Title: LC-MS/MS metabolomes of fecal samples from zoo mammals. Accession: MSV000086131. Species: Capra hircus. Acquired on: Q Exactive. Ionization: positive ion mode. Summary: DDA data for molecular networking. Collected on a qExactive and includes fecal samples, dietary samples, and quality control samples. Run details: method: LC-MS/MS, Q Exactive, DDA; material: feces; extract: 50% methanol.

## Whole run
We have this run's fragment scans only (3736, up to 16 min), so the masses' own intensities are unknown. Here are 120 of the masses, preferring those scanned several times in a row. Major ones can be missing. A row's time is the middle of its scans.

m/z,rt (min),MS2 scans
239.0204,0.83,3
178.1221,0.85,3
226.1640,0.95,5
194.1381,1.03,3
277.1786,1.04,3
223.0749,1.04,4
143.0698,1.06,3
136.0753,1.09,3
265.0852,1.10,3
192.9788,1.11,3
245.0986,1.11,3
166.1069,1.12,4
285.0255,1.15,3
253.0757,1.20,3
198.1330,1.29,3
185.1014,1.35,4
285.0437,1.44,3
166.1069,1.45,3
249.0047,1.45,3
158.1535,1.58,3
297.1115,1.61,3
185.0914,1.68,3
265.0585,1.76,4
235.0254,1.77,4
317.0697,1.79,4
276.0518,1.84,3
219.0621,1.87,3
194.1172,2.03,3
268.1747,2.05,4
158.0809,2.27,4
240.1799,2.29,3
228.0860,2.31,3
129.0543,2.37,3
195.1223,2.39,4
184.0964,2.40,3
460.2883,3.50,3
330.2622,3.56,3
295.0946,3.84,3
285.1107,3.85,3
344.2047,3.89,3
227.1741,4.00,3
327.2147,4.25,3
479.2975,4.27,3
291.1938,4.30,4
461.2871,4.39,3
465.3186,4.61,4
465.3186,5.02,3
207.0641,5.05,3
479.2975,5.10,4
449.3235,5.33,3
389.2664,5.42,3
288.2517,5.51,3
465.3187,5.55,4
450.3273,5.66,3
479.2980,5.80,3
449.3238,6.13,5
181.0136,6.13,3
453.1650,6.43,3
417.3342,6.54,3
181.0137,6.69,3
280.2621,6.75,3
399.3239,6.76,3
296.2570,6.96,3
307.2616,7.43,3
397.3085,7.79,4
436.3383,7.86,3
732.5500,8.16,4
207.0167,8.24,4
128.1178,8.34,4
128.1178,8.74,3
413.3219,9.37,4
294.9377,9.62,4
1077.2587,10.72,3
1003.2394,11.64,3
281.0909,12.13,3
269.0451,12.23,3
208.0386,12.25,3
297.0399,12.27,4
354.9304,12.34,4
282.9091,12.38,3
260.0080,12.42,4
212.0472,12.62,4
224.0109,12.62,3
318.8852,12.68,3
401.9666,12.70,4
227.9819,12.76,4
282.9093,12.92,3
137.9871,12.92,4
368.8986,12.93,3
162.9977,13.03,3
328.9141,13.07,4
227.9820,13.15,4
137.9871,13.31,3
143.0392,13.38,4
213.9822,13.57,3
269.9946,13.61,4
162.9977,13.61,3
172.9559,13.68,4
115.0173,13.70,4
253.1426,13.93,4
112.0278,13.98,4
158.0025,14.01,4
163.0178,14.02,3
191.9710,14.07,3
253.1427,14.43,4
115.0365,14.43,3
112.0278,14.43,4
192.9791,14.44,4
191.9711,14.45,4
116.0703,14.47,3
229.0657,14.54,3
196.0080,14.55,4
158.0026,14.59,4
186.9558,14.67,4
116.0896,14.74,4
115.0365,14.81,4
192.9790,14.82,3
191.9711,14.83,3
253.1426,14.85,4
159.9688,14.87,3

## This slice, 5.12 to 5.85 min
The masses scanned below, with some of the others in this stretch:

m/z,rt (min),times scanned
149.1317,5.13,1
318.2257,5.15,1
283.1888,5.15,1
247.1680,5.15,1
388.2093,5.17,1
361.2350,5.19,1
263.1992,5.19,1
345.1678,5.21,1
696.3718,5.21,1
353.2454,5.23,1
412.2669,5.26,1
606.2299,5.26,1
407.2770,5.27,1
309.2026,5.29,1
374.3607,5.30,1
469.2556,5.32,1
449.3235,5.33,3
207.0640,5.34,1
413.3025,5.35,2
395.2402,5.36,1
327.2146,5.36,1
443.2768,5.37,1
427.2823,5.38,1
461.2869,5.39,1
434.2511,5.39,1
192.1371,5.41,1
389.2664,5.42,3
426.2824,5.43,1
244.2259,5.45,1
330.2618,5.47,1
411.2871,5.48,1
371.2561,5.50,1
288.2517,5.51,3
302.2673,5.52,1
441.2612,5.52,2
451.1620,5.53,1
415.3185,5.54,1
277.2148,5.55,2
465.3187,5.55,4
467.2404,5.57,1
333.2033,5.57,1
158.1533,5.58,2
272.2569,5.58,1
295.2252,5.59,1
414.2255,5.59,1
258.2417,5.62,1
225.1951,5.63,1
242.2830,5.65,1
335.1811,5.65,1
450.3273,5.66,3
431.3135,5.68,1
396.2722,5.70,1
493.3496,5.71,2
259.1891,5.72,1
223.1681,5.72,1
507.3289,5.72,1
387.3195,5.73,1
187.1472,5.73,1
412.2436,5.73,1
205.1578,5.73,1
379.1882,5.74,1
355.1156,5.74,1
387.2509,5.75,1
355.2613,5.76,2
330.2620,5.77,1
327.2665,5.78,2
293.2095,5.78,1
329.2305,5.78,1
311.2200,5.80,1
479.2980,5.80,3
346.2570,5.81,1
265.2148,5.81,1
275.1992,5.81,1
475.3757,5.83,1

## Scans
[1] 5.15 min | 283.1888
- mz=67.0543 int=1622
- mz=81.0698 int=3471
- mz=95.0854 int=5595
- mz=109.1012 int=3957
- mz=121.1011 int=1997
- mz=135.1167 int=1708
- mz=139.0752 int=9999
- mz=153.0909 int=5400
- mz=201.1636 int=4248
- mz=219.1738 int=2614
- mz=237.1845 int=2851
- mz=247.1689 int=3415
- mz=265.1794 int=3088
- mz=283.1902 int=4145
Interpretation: Composition C16H27O4+; not identified further. Estimated probability 0.99.
Fragment ions: m/z 67.0543 C5H7+; m/z 81.0698 C6H9+; m/z 95.0854 C7H11+; m/z 109.1012 C8H13+; m/z 121.1011 C9H13+; m/z 135.1167 C10H15+; m/z 139.0752 C8H11O2+; m/z 153.0909 C9H13O2+; m/z 201.1636 C15H21+; m/z 219.1738 C15H23O+ (CH2O2 + H2O lost); m/z 237.1845 C15H25O2+ (CH2O2 lost); m/z 247.1689 C16H23O2+ (2 H2O lost); m/z 265.1794 C16H25O3+ (H2O lost); m/z 283.1902 precursor

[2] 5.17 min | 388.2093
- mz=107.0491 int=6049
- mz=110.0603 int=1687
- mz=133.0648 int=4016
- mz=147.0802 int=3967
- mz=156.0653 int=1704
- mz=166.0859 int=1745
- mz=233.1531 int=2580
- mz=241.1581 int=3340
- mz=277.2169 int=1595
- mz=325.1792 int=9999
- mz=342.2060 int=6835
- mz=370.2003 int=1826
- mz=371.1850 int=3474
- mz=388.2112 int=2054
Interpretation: Composition C22H30NO5+; not identified further. Estimated probability 0.97.
Fragment ions: m/z 107.0491 C7H7O+; m/z 110.0603 C6H8NO+; m/z 133.0648 C9H9O+; m/z 147.0802 C10H11O+; m/z 156.0653 C7H10NO3+; m/z 166.0859 C9H12NO2+; m/z 233.1531 C15H21O2+; m/z 241.1581 C17H21O+; m/z 325.1792 C21H25O3+ (CH5NO2 lost); m/z 342.2060 C21H28NO3+ (CH2O2 lost); m/z 370.2003 C22H28NO4+ (H2O lost); m/z 371.1850 C22H27O5+ (NH3 lost); m/z 388.2112 precursor

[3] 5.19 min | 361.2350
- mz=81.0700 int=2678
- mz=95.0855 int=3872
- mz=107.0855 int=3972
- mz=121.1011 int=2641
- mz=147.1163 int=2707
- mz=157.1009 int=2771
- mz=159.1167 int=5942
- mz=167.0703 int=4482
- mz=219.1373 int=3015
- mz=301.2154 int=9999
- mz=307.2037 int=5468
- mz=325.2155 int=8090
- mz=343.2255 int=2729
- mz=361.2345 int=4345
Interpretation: Composition C22H33O4+; not identified further. Estimated probability 0.99.
Fragment ions: m/z 81.0700 C6H9+; m/z 95.0855 C7H11+; m/z 107.0855 C8H11+; m/z 121.1011 C9H13+; m/z 147.1163 C11H15+; m/z 157.1009 C12H13+; m/z 159.1167 C12H15+; m/z 167.0703 C9H11O3+; m/z 219.1373 C14H19O2+; m/z 301.2154 C20H29O2+ (C2H4O2 lost); m/z 325.2155 C22H29O2+ (2 H2O lost); m/z 343.2255 C22H31O3+ (H2O lost); m/z 361.2345 precursor

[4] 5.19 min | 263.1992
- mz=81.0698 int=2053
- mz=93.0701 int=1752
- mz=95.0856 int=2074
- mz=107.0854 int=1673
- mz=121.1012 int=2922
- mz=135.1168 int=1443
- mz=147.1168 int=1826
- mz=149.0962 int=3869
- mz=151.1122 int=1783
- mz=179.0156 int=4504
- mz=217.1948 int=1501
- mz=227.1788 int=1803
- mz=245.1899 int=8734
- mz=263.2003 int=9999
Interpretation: Composition C17H27O2+; not identified further. Estimated probability 1.00.
Fragment ions: m/z 81.0698 C6H9+; m/z 93.0701 C7H9+; m/z 95.0856 C7H11+; m/z 107.0854 C8H11+; m/z 121.1012 C9H13+; m/z 135.1168 C10H15+; m/z 147.1168 C11H15+; m/z 149.0962 C10H13O+; m/z 151.1122 C10H15O+; m/z 217.1948 C16H25+ (CH2O2 lost); m/z 227.1788 C17H23+ (2 H2O lost); m/z 245.1899 C17H25O+ (H2O lost); m/z 263.2003 precursor

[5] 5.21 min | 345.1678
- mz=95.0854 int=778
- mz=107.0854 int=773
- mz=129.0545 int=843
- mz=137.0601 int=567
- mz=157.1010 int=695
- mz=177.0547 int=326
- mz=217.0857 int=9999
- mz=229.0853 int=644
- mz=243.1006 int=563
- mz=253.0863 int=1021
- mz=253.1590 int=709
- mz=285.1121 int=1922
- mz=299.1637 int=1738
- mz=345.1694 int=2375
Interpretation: Composition C20H25O5+; not identified further. Estimated probability 1.00.
Fragment ions: m/z 95.0854 C7H11+; m/z 107.0854 C8H11+; m/z 129.0545 C6H9O3+; m/z 137.0601 C8H9O2+; m/z 157.1010 C12H13+; m/z 217.0857 C13H13O3+; m/z 229.0853 C14H13O3+; m/z 243.1006 C15H15O3+; m/z 253.1590 C18H21O+ (C2H4O4 lost); m/z 285.1121 C17H17O4+ (C3H8O lost); m/z 299.1637 C19H23O3+ (CH2O2 lost); m/z 345.1694 precursor

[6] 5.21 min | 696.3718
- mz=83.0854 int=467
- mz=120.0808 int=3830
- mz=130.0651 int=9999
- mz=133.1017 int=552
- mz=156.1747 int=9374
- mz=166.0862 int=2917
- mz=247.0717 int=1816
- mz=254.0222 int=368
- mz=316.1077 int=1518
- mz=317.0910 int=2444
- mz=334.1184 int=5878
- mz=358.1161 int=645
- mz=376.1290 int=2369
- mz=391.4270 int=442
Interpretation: By mass alone: 156.1747 C10H22N+, 133.1017 C10H13+, 130.0651 C9H8N+, 120.0808 C8H10N+. Possible markers: 130.0651 (indole methylene), 120.0808 (phenylalanine immonium). No formula scored well. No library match.

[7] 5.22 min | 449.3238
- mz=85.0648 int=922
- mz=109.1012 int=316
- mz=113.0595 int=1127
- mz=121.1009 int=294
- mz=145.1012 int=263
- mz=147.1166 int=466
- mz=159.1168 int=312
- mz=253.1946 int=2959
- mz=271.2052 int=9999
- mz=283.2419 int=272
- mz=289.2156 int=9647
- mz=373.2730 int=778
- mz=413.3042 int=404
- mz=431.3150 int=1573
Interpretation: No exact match. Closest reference: Chlorogenin, CC1CCC2(OC1)OC1CC3C4CC(O)C5CC(O)CCC5(C)C4CCC3(C)C1C2C ([M+H]+ 433.3312), shifted by +15.9949 (+O). (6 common, 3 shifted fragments) Ion C27H45O5+, neutral C27H44O5. The formula is firmer than the structure.
Fragment ions: m/z 159.1168 C12H15+; m/z 271.2052 C19H27O+; m/z 283.2419 C21H31+; m/z 289.2156 C19H29O2+; m/z 413.3042 C27H41O3+ (2 H2O lost); m/z 431.3150 C27H43O4+ (H2O lost)

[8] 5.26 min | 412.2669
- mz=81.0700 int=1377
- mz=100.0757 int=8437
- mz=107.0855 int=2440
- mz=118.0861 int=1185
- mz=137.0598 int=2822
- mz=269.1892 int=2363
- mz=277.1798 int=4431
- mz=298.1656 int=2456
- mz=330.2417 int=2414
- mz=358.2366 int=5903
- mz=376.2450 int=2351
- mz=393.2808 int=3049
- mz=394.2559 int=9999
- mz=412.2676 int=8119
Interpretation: Tentative composition C22H38NO6+. Estimated probability 0.82.
Fragment ions: m/z 81.0700 C6H9+; m/z 100.0757 C5H10NO+; m/z 107.0855 C8H11+; m/z 118.0861 C5H12NO2+; m/z 137.0598 C8H9O2+; m/z 269.1892 C19H25O+; m/z 277.1798 C17H25O3+; m/z 298.1656 C15H24NO5+; m/z 330.2417 C21H32NO2+; m/z 358.2366 C22H32NO3+ (3 H2O lost); m/z 412.2676 precursor

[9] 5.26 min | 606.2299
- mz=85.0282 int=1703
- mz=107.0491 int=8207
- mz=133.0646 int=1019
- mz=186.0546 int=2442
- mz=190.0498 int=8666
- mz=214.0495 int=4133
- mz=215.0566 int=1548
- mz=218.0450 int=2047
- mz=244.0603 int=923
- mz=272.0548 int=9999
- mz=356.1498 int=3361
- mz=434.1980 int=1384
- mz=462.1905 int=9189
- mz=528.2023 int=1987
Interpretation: By mass alone: 107.0491 C7H7O+, 85.0282 C4H5O2+. Formula candidates: C33H36NO10+ 0.43. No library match.

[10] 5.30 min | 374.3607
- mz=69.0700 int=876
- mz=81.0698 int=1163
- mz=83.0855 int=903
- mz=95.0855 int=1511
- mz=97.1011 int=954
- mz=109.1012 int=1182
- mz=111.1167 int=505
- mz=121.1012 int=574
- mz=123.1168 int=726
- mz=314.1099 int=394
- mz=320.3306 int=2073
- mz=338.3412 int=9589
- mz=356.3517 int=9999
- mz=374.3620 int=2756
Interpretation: C22H48NO3+; most likely C22H47NO3 as [M+H]+. No structure assigned. Estimated probability 0.98.
Fragment ions: m/z 69.0700 C5H9+; m/z 81.0698 C6H9+; m/z 83.0855 C6H11+; m/z 95.0855 C7H11+; m/z 97.1011 C7H13+; m/z 109.1012 C8H13+; m/z 111.1167 C8H15+; m/z 121.1012 C9H13+; m/z 123.1168 C9H15+; m/z 320.3306 C22H42N+ (3 H2O lost); m/z 338.3412 C22H44NO+ (2 H2O lost); m/z 356.3517 C22H46NO2+ (H2O lost); m/z 374.3620 precursor

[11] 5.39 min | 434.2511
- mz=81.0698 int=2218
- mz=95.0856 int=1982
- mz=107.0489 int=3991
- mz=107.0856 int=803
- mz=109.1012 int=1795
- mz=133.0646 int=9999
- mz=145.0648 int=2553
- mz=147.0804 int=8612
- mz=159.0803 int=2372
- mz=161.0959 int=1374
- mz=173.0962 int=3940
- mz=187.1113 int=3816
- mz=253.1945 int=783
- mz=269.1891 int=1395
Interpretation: Tentative composition C24H36NO6+. Estimated probability 0.83.
Fragment ions: m/z 81.0698 C6H9+; m/z 95.0856 C7H11+; m/z 107.0489 C7H7O+; m/z 107.0856 C8H11+; m/z 109.1012 C8H13+; m/z 133.0646 C9H9O+; m/z 145.0648 C10H9O+; m/z 147.0804 C10H11O+; m/z 159.0803 C11H11O+; m/z 161.0959 C11H13O+; m/z 173.0962 C12H13O+; m/z 187.1113 C13H15O+; m/z 253.1945 C19H25+; m/z 269.1891 C19H25O+

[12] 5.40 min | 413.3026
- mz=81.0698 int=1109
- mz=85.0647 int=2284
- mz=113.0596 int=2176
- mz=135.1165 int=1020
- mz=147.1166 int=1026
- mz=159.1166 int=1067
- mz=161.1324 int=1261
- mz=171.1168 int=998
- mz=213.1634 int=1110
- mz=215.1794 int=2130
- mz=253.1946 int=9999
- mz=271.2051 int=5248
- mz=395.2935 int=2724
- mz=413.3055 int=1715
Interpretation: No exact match. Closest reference: diosgenin, CC1CCC2(OC1)OC1CC3C4CC=C5CC(O)CCC5(C)C4CCC3(C)C1C2C ([M+H-H2O]+ 397.3101), shifted by +15.9949 (+O). (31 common, 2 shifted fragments) That gives C27H41O3+. The scaffold is a hypothesis.
Fragment ions: m/z 81.0698 C6H9+; m/z 135.1165 C10H15+; m/z 147.1166 C11H15+; m/z 159.1166 C12H15+; m/z 161.1324 C12H17+; m/z 171.1168 C13H15+; m/z 213.1634 C16H21+; m/z 215.1794 C16H23+; m/z 253.1946 C19H25+; m/z 271.2051 C19H27O+; m/z 395.2935 C27H39O2+ (H2O lost); m/z 413.3055 precursor

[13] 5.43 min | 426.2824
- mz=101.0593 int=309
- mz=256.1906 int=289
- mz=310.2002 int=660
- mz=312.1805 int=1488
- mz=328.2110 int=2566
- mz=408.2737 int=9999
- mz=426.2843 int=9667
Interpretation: Level 4: C23H39NO6 | [M+H]+.
Fragment ions: m/z 310.2002 C17H28NO4+; m/z 312.1805 C16H26NO5+; m/z 328.2110 C17H30NO5+ (C6H10O lost); m/z 408.2737 C23H38NO5+ (H2O lost); m/z 426.2843 precursor

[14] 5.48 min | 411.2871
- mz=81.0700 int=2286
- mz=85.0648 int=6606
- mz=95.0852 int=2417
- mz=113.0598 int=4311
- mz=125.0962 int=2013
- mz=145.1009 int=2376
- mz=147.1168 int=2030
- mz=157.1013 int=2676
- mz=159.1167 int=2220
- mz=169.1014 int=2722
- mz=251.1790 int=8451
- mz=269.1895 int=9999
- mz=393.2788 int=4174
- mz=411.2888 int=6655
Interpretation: Composition C27H39O3+; not identified further. Estimated probability 1.00.
Fragment ions: m/z 81.0700 C6H9+; m/z 85.0648 C5H9O+; m/z 95.0852 C7H11+; m/z 113.0598 C6H9O2+; m/z 125.0962 C8H13O+; m/z 145.1009 C11H13+; m/z 147.1168 C11H15+; m/z 157.1013 C12H13+; m/z 159.1167 C12H15+; m/z 169.1014 C13H13+; m/z 251.1790 C19H23+; m/z 269.1895 C19H25O+; m/z 393.2788 C27H37O2+ (H2O lost); m/z 411.2888 precursor

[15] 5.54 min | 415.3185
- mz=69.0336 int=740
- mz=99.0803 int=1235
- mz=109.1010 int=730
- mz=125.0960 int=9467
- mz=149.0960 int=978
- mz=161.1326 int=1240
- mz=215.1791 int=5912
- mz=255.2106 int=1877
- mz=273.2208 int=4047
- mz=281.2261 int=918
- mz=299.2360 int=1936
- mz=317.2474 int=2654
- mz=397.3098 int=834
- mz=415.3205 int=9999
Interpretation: Composition C27H43O3+; not identified further. Estimated probability 1.00. Likely class: Steroids and steroid derivatives.
Fragment ions: m/z 69.0336 C4H5O+; m/z 99.0803 C6H11O+; m/z 109.1010 C8H13+; m/z 125.0960 C8H13O+; m/z 149.0960 C10H13O+; m/z 161.1326 C12H17+; m/z 215.1791 C16H23+; m/z 255.2106 C19H27+; m/z 273.2208 C19H29O+; m/z 281.2261 C21H29+; m/z 299.2360 C21H31O+; m/z 317.2474 C21H33O2+ (C6H10O lost); m/z 397.3098 C27H41O2+ (H2O lost); m/z 415.3205 precursor

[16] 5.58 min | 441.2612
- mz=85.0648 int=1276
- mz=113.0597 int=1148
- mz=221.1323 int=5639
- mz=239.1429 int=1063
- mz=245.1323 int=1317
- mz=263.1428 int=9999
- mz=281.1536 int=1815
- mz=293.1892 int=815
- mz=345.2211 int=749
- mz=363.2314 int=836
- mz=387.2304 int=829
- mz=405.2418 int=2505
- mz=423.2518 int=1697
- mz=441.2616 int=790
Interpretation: Composition C27H37O5+; not identified further. Estimated probability 1.00.
Fragment ions: m/z 85.0648 C5H9O+; m/z 113.0597 C6H9O2+; m/z 221.1323 C17H17+; m/z 239.1429 C17H19O+; m/z 263.1428 C19H19O+; m/z 281.1536 C19H21O2+; m/z 293.1892 C21H25O+; m/z 345.2211 C25H29O+; m/z 363.2314 C25H31O2+ (C2H6O3 lost); m/z 387.2304 C27H31O2+ (3 H2O lost); m/z 405.2418 C27H33O3+ (2 H2O lost); m/z 423.2518 C27H35O4+ (H2O lost); m/z 441.2616 precursor

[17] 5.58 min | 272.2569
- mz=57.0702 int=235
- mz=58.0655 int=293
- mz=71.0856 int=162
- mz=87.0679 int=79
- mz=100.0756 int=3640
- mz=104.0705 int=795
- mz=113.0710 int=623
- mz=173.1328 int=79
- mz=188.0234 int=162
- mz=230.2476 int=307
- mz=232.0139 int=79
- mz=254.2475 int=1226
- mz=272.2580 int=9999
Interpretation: C16H34NO2+; most likely C16H33NO2 as [M+H]+. No structure assigned. Estimated probability 0.86.
Fragment ions: m/z 57.0702 C4H9+; m/z 58.0655 C3H8N+; m/z 71.0856 C5H11+; m/z 100.0756 C5H10NO+; m/z 104.0705 C4H10NO2+; m/z 230.2476 C14H32NO+ (C2H2O lost); m/z 254.2475 C16H32NO+ (H2O lost); m/z 272.2580 precursor

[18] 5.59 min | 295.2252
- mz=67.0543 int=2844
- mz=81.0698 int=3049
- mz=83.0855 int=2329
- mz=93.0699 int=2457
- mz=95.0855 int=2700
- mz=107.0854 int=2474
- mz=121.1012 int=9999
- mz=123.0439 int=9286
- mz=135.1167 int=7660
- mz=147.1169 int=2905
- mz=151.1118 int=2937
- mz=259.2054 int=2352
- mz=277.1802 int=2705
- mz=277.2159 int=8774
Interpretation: Composition C18H31O3+; not identified further. Estimated probability 1.00.
Fragment ions: m/z 67.0543 C5H7+; m/z 81.0698 C6H9+; m/z 83.0855 C6H11+; m/z 93.0699 C7H9+; m/z 95.0855 C7H11+; m/z 107.0854 C8H11+; m/z 121.1012 C9H13+; m/z 123.0439 C7H7O2+; m/z 135.1167 C10H15+; m/z 147.1169 C11H15+; m/z 151.1118 C10H15O+; m/z 259.2054 C18H27O+ (2 H2O lost); m/z 277.2159 C18H29O2+ (H2O lost)

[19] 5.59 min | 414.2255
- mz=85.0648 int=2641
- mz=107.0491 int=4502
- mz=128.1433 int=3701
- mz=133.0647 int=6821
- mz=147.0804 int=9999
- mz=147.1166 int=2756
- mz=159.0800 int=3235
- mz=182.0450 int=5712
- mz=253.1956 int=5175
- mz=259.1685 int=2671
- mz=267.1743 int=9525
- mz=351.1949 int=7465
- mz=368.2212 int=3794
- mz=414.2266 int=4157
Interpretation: Formula only (level 4): ion C24H32NO5+; adduct uncertain.
Fragment ions: m/z 85.0648 C5H9O+; m/z 107.0491 C7H7O+; m/z 128.1433 C8H18N+; m/z 133.0647 C9H9O+; m/z 147.0804 C10H11O+; m/z 147.1166 C11H15+; m/z 159.0800 C11H11O+; m/z 182.0450 C8H8NO4+; m/z 253.1956 C19H25+; m/z 259.1685 C17H23O2+; m/z 267.1743 C19H23O+; m/z 351.1949 C23H27O3+ (CH5NO2 lost); m/z 368.2212 C23H30NO3+ (CH2O2 lost); m/z 414.2266 precursor

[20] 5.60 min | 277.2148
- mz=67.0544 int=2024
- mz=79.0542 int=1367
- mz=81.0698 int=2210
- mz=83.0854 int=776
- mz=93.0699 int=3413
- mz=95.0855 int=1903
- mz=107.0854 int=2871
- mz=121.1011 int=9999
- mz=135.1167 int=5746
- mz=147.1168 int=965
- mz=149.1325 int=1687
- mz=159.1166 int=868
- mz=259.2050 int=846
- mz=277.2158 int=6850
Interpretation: Composition C18H29O2+; not identified further. Estimated probability 1.00.
Fragment ions: m/z 67.0544 C5H7+; m/z 79.0542 C6H7+; m/z 81.0698 C6H9+; m/z 83.0854 C6H11+; m/z 93.0699 C7H9+; m/z 95.0855 C7H11+; m/z 107.0854 C8H11+; m/z 121.1011 C9H13+; m/z 135.1167 C10H15+; m/z 147.1168 C11H15+; m/z 149.1325 C11H17+; m/z 159.1166 C12H15+; m/z 259.2050 C18H27O+ (H2O lost); m/z 277.2158 precursor

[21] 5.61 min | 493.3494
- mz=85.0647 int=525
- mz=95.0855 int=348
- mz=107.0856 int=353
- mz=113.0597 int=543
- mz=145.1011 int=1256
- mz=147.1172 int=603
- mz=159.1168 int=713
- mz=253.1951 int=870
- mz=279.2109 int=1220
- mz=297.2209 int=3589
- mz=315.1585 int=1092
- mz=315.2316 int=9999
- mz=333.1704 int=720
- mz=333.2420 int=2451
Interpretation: C29H49O6+; most likely C29H48O6 as [M+H]+. No structure assigned. Estimated probability 0.74.
Fragment ions: m/z 85.0647 C5H9O+; m/z 113.0597 C6H9O2+; m/z 145.1011 C11H13+; m/z 147.1172 C11H15+; m/z 159.1168 C12H15+; m/z 253.1951 C19H25+; m/z 315.2316 C21H31O2+; m/z 333.2420 C21H33O3+

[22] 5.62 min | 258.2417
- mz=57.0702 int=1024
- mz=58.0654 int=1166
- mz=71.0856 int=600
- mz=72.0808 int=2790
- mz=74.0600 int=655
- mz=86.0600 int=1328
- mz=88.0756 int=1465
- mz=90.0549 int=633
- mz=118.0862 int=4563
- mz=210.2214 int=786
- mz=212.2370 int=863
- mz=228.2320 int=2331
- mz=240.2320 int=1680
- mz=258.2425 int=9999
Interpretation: Composition C15H32NO2+; not identified further. Estimated probability 0.98.
Fragment ions: m/z 57.0702 C4H9+; m/z 58.0654 C3H8N+; m/z 71.0856 C5H11+; m/z 72.0808 C4H10N+; m/z 74.0600 C3H8NO+; m/z 86.0600 C4H8NO+; m/z 88.0756 C4H10NO+; m/z 90.0549 C3H8NO2+; m/z 118.0862 C5H12NO2+; m/z 210.2214 C14H28N+ (CH4O2 lost); m/z 212.2370 C14H30N+ (CH2O2 lost); m/z 228.2320 C14H30NO+ (CH2O lost); m/z 240.2320 C15H30NO+ (H2O lost); m/z 258.2425 precursor

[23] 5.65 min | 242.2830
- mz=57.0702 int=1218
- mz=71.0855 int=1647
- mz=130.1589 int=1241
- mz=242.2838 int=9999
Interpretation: Composition C16H36N+; not identified further. Estimated probability 1.00.
Fragment ions: m/z 57.0702 C4H9+; m/z 71.0855 C5H11+; m/z 130.1589 C8H20N+; m/z 242.2838 precursor

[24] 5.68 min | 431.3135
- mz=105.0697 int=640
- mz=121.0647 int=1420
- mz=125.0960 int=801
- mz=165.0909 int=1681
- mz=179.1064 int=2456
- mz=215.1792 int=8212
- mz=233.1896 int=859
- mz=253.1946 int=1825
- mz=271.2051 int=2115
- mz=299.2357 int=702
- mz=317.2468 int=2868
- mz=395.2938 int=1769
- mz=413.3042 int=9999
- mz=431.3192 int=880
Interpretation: Composition C27H43O4+; not identified further. Estimated probability 1.00.
Fragment ions: m/z 105.0697 C8H9+; m/z 121.0647 C8H9O+; m/z 125.0960 C8H13O+; m/z 165.0909 C10H13O2+; m/z 179.1064 C11H15O2+; m/z 215.1792 C16H23+; m/z 233.1896 C16H25O+; m/z 253.1946 C19H25+; m/z 271.2051 C19H27O+; m/z 299.2357 C21H31O+; m/z 317.2468 C21H33O2+; m/z 395.2938 C27H39O2+ (2 H2O lost); m/z 413.3042 C27H41O3+ (H2O lost); m/z 431.3192 precursor

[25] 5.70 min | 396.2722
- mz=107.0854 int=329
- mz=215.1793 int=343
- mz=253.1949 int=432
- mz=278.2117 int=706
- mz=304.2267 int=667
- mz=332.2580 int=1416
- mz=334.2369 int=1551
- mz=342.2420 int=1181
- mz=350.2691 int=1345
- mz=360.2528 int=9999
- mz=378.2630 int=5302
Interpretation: Tentative composition C22H38NO5+. Estimated probability 0.78.
Fragment ions: m/z 253.1949 C19H25+; m/z 278.2117 C17H28NO2+; m/z 304.2267 C19H30NO2+ (C3H8O3 lost); m/z 332.2580 C21H34NO2+ (CH2O2 + H2O lost); m/z 334.2369 C20H32NO3+ (C2H6O2 lost); m/z 342.2420 C22H32NO2+ (3 H2O lost); m/z 350.2691 C21H36NO3+ (CH2O2 lost); m/z 360.2528 C22H34NO3+ (2 H2O lost); m/z 378.2630 C22H36NO4+ (H2O lost)

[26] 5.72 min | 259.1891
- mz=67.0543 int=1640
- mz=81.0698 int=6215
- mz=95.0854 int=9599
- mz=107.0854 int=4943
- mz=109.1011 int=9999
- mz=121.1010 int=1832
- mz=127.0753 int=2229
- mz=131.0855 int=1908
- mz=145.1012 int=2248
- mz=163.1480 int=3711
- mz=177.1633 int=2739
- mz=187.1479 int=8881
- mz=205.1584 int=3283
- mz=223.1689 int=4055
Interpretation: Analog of 8-hydroxy-8-(3-octyloxiran-2-yl)octanoic acid (CCCCCCCCC1OC1C(O)CCCCCCC(=O)O); mass difference -56.0626, -C4H8. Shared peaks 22, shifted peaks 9. That gives C14H26O4 ([M+H]+). The link is tentative.
Fragment ions: m/z 67.0543 C5H7+; m/z 81.0698 C6H9+; m/z 95.0854 C7H11+; m/z 107.0854 C8H11+; m/z 109.1011 C8H13+; m/z 121.1010 C9H13+; m/z 131.0855 C10H11+; m/z 177.1633 C13H21+; m/z 187.1479 C14H19+; m/z 205.1584 C14H21O+ (3 H2O lost); m/z 223.1689 C14H23O2+ (2 H2O lost)

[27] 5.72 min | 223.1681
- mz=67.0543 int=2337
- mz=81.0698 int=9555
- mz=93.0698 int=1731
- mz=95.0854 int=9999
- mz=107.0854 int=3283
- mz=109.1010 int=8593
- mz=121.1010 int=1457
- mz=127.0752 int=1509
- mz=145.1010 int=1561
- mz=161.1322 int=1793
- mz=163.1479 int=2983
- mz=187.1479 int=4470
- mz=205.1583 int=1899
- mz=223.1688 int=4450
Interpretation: Elutes with scan 26, and together they fit one molecule, C14H26O4, as [M+H]+ there and [M+H-2H2O]+ here. So this ion is probably C14H23O2+.
Fragment ions: m/z 67.0543 C5H7+; m/z 81.0698 C6H9+; m/z 93.0698 C7H9+; m/z 95.0854 C7H11+; m/z 107.0854 C8H11+; m/z 109.1010 C8H13+; m/z 121.1010 C9H13+; m/z 127.0752 C7H11O2+ (C7H12 lost); m/z 145.1010 C11H13+; m/z 161.1322 C12H17+ (C2H6O2 lost); m/z 163.1479 C12H19+ (C2H4O2 lost); m/z 187.1479 C14H19+ (2 H2O lost); m/z 205.1583 C14H21O+ (H2O lost); m/z 223.1688 precursor

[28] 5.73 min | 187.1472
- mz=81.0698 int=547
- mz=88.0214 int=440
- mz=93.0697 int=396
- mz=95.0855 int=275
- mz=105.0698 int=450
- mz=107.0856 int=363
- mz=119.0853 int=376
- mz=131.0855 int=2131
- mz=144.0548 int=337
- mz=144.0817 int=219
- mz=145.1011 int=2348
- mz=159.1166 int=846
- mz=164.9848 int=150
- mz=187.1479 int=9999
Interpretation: Composition C14H19+; not identified further. Estimated probability 0.99.
Fragment ions: m/z 81.0698 C6H9+; m/z 93.0697 C7H9+ (C7H10 lost); m/z 95.0855 C7H11+ (C7H8 lost); m/z 105.0698 C8H9+ (C6H10 lost); m/z 107.0856 C8H11+ (C6H8 lost); m/z 119.0853 C9H11+ (C5H8 lost); m/z 131.0855 C10H11+ (C4H8 lost); m/z 145.1011 C11H13+ (C3H6 lost); m/z 159.1166 C12H15+ (C2H4 lost); m/z 187.1479 precursor

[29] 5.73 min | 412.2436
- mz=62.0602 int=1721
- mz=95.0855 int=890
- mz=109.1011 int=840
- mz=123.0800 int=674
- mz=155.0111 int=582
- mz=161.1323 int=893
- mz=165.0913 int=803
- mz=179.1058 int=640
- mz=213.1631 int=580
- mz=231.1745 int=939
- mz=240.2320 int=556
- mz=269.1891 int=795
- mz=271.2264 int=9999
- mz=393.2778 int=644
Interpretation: Fragments are those of a lysophosphatidylethanolamine. Mass fits LPE 13:0, C18H38NO7P, as [M+H]+.
Fragment ions: m/z 62.0602 C2H8NO+; m/z 95.0855 C7H11+; m/z 109.1011 C8H13+; m/z 123.0800 C8H11O+; m/z 155.0111 C3H8O5P+; m/z 161.1323 C12H17+; m/z 165.0913 C10H13O2+; m/z 179.1058 C11H15O2+; m/z 213.1631 C16H21+; m/z 231.1745 C16H23O+; m/z 240.2320 C15H30NO+; m/z 271.2264 C16H31O3+

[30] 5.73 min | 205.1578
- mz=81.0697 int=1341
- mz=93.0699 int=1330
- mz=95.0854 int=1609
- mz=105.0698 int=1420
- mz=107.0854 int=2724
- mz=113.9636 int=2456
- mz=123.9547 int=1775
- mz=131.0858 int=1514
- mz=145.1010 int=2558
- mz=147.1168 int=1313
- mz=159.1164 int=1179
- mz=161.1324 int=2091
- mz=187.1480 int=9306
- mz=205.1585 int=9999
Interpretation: Composition C14H21O+; not identified further. Estimated probability 1.00.
Fragment ions: m/z 81.0697 C6H9+; m/z 93.0699 C7H9+; m/z 95.0854 C7H11+; m/z 105.0698 C8H9+; m/z 107.0854 C8H11+ (C6H10O lost); m/z 131.0858 C10H11+ (C4H10O lost); m/z 145.1010 C11H13+ (C3H8O lost); m/z 147.1168 C11H15+ (C3H6O lost); m/z 159.1164 C12H15+ (C2H6O lost); m/z 161.1324 C12H17+ (C2H4O lost); m/z 187.1480 C14H19+ (H2O lost); m/z 205.1585 precursor

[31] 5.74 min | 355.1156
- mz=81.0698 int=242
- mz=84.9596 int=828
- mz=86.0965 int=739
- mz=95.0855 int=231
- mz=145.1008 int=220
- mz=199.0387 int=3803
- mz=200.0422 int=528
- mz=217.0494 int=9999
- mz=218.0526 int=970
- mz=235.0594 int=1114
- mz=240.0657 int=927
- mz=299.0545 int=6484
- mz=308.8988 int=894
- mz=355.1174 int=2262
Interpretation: C20H19O6+; most likely C20H18O6 as [M+H]+. No structure assigned. Estimated probability 0.93.
Fragment ions: m/z 199.0387 C12H7O3+; m/z 217.0494 C12H9O4+; m/z 235.0594 C12H11O5+; m/z 299.0545 C16H11O6+ (C4H8 lost); m/z 355.1174 precursor

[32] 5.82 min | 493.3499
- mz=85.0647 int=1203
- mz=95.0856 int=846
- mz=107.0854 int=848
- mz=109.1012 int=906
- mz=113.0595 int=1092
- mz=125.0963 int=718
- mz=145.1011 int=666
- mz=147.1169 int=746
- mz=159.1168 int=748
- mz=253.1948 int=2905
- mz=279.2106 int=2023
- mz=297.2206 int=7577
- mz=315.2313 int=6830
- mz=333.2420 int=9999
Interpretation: C29H49O6+; most likely C29H48O6 as [M+H]+. No structure assigned. Estimated probability 0.74.
Fragment ions: m/z 85.0647 C5H9O+; m/z 95.0856 C7H11+; m/z 107.0854 C8H11+; m/z 109.1012 C8H13+; m/z 113.0595 C6H9O2+; m/z 125.0963 C8H13O+; m/z 145.1011 C11H13+; m/z 147.1169 C11H15+; m/z 159.1168 C12H15+; m/z 253.1948 C19H25+; m/z 315.2313 C21H31O2+; m/z 333.2420 C21H33O3+

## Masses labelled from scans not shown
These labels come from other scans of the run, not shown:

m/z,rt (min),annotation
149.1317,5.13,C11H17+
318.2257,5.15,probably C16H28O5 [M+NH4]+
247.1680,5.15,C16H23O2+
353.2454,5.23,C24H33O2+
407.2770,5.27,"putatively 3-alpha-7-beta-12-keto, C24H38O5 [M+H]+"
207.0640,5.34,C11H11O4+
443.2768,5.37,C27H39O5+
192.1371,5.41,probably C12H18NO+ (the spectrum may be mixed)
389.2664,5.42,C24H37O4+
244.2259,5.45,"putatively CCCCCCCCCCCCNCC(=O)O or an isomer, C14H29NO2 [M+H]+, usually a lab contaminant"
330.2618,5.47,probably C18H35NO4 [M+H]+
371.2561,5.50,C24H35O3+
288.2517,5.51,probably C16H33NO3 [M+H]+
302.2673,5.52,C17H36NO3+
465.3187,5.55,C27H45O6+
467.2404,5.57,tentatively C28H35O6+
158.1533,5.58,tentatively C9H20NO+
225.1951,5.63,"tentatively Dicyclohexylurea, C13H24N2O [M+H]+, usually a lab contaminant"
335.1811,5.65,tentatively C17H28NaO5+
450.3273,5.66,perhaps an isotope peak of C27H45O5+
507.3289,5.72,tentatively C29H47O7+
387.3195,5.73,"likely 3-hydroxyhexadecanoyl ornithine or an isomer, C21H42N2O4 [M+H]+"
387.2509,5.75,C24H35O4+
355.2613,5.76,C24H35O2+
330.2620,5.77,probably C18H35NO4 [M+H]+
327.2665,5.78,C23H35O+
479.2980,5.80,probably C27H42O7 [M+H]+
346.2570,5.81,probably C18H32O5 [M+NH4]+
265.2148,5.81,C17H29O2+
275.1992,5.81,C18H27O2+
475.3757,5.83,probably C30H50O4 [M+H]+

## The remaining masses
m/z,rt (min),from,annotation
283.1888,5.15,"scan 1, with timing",probably [M+H-H2O]+ of the molecule that gives 318.2257 (C16H28O5)
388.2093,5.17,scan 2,C22H30NO5+
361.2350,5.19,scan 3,C22H33O4+
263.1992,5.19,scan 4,C17H27O2+
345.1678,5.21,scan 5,C20H25O5+
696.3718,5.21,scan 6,unassigned
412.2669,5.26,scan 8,tentatively C22H38NO6+
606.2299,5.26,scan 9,unassigned
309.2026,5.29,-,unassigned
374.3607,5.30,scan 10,probably C22H47NO3 [M+H]+
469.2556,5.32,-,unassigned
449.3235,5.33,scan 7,probably C27H44O5 [M+H]+
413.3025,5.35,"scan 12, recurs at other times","C27H41O3+ (perhaps background, or a peak's tail)"
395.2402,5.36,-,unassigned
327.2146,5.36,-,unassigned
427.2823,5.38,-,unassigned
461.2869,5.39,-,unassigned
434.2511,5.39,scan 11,tentatively C24H36NO6+
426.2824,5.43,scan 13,probably C23H39NO6 [M+H]+
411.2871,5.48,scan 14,C27H39O3+
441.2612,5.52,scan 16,C27H37O5+
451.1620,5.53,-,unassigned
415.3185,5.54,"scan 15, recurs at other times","C27H43O3+ (perhaps background, or a peak's tail)"
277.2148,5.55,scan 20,C18H29O2+
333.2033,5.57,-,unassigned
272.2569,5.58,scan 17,probably C16H33NO2 [M+H]+
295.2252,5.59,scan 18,C18H31O3+
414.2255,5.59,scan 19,C24H32NO5+
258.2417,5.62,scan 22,C15H32NO2+
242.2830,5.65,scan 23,C16H36N+
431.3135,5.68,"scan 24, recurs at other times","C27H43O4+ (perhaps background, or a peak's tail)"
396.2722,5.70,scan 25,tentatively C22H38NO5+
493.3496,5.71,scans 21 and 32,probably C29H48O6 [M+H]+
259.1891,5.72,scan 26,probably C14H26O4 [M+H]+
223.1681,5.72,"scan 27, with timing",probably [M+H-2H2O]+ of the molecule that gives 259.1891 (C14H26O4)
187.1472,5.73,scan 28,C14H19+
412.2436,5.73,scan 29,"LPE 13:0, C18H38NO7P [M+H]+"
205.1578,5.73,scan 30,C14H21O+
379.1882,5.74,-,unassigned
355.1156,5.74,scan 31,probably C20H18O6 [M+H]+
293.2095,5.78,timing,probably [M+H-2H2O]+ of the molecule that gives 346.2570 (C18H32O5)
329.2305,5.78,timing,probably [M+H]+ of the molecule that gives 346.2570 (C18H32O5)
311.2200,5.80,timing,probably [M+H-H2O]+ of the molecule that gives 346.2570 (C18H32O5)

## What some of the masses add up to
- At 5.15 min, 2 masses probably come from one molecule, C16H28O5: 318.2257 [M+NH4]+ and 283.1888 [M+H-H2O]+.
- At 5.72 min, 2 masses probably come from one molecule, C14H26O4: 259.1891 [M+H]+ and 223.1681 [M+H-2H2O]+.
- At 5.81 min, 4 masses probably come from one molecule, C18H32O5: 346.2570 [M+NH4]+, 329.2305 [M+H]+, 311.2200 [M+H-H2O]+ and 293.2095 [M+H-2H2O]+.